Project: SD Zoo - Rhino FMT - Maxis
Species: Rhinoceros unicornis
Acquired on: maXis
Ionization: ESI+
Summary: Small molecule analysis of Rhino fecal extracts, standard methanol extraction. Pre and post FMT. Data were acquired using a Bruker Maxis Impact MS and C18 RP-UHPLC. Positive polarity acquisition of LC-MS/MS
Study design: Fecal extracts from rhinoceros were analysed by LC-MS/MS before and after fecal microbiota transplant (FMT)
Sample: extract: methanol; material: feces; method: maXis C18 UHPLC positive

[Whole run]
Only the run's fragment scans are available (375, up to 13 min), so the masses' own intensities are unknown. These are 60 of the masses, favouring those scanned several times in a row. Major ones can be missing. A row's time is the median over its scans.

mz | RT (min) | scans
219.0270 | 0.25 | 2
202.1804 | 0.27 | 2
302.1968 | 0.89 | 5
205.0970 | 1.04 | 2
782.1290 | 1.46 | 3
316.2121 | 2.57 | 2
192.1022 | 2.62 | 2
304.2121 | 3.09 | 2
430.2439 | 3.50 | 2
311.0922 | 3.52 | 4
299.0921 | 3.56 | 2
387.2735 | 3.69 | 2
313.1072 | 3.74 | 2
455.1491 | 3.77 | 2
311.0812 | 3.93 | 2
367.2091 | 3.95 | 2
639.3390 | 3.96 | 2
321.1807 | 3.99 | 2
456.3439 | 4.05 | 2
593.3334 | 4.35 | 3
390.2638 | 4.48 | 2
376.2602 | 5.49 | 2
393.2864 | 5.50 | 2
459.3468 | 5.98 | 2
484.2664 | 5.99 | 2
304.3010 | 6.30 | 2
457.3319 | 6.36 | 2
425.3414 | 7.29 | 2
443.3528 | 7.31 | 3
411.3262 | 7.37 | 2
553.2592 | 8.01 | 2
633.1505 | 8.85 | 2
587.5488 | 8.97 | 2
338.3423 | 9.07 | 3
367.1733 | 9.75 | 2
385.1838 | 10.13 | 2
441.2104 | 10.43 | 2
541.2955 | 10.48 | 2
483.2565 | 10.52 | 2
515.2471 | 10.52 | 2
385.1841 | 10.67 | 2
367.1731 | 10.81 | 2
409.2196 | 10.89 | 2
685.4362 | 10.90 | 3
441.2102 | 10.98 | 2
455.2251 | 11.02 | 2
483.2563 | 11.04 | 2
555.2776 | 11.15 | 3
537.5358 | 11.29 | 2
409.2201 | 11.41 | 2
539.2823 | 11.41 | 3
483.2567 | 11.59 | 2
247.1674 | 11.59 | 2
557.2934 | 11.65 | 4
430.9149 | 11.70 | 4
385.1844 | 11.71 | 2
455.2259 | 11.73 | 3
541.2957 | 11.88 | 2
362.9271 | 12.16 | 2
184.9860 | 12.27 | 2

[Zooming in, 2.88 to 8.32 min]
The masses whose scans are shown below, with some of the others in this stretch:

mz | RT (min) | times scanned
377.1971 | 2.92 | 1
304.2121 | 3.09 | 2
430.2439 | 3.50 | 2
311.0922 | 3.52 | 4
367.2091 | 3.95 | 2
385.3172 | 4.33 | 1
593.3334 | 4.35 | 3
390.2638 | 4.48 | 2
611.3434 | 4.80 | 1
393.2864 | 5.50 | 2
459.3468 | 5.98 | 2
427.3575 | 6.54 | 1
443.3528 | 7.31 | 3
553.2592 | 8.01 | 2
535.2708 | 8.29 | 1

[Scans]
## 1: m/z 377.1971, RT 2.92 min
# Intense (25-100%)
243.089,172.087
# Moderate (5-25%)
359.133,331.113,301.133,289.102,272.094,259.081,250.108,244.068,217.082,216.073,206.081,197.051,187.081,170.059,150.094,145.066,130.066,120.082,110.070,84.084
Best ion formula, uncertain: C21H29O6+. This spectrum alone may not be enough to confirm it. Some main peaks are unassigned, so the spectrum may be mixed.

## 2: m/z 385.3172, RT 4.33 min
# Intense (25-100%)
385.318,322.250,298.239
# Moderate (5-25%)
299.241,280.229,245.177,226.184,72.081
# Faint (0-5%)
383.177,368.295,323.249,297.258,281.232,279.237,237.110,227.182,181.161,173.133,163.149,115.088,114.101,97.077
Candidate ion formulas, none certain: C20H41N4O3+ 0.21. Small ions: 173.133 C13H17+, 163.149 C12H19+, 72.081 C4H10N+.

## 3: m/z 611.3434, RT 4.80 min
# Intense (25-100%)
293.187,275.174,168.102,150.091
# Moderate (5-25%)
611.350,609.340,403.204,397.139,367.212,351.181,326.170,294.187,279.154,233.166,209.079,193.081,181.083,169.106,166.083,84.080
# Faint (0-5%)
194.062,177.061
C33H47N4O7+; most likely C33H46N4O7 as [M+H]+. No structure assigned. Confidence 0.78. Class: Tetrapyrroles and derivatives. This scan alone may not settle the call.
Annotated peaks: 84.080: C5H10N+; 150.091: C9H12NO+; 166.083: C4H12N3O4+; 168.102: C9H14NO2+; 177.061: C4H9N4O4+; 181.083: C5H13N2O5+; 193.081: C6H13N2O5+; 233.166: C14H21N2O+; 275.174: C16H23N2O2+; 279.154: C11H23N2O6+; 293.187: C16H25N2O3+; 294.187: C20H24NO+; 326.170: C15H24N3O5+; 397.139: C21H21N2O6+; 611.350: C33H47N4O7+ (precursor)

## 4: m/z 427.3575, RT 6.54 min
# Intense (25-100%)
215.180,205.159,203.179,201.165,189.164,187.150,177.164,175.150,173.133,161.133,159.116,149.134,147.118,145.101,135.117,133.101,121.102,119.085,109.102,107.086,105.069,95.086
Ion formula C29H47O2+; adduct and structure open. Confidence 1.00.
Annotated peaks: 95.086: C7H11+; 105.069: C8H9+; 107.086: C8H11+; 109.102: C8H13+; 119.085: C9H11+; 121.102: C9H13+; 133.101: C10H13+; 135.117: C10H15+; 145.101: C11H13+; 159.116: C12H15+; 161.133: C12H17+; 173.133: C13H17+; 177.164: C13H21+; 187.150: C14H19+; 189.164: C14H21+; 201.165: C15H21+; 203.179: C15H23+; 205.159: C14H21O+; 215.180: C16H23+

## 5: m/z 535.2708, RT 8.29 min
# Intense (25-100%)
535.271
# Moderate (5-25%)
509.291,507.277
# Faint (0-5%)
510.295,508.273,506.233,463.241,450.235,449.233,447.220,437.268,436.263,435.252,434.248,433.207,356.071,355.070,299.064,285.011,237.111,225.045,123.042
Mass differences fit CO to 507.277.

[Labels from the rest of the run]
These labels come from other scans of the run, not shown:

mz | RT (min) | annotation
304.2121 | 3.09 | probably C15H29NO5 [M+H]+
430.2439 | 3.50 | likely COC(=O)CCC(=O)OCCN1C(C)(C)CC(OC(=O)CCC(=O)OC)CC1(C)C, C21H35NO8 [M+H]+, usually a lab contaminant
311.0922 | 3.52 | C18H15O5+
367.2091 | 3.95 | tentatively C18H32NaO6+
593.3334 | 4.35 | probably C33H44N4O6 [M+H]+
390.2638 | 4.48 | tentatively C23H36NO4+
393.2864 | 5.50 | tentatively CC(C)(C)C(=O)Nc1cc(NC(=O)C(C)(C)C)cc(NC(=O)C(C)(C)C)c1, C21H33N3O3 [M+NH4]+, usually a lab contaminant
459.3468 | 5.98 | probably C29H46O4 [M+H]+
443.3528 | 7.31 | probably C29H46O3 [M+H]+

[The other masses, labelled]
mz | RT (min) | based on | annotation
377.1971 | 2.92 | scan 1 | tentatively C21H29O6+ (the spectrum may be mixed)
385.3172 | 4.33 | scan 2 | unknown
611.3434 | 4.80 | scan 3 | probably C33H46N4O7 [M+H]+
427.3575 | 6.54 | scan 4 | C29H47O2+
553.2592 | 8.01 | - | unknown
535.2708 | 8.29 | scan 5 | unknown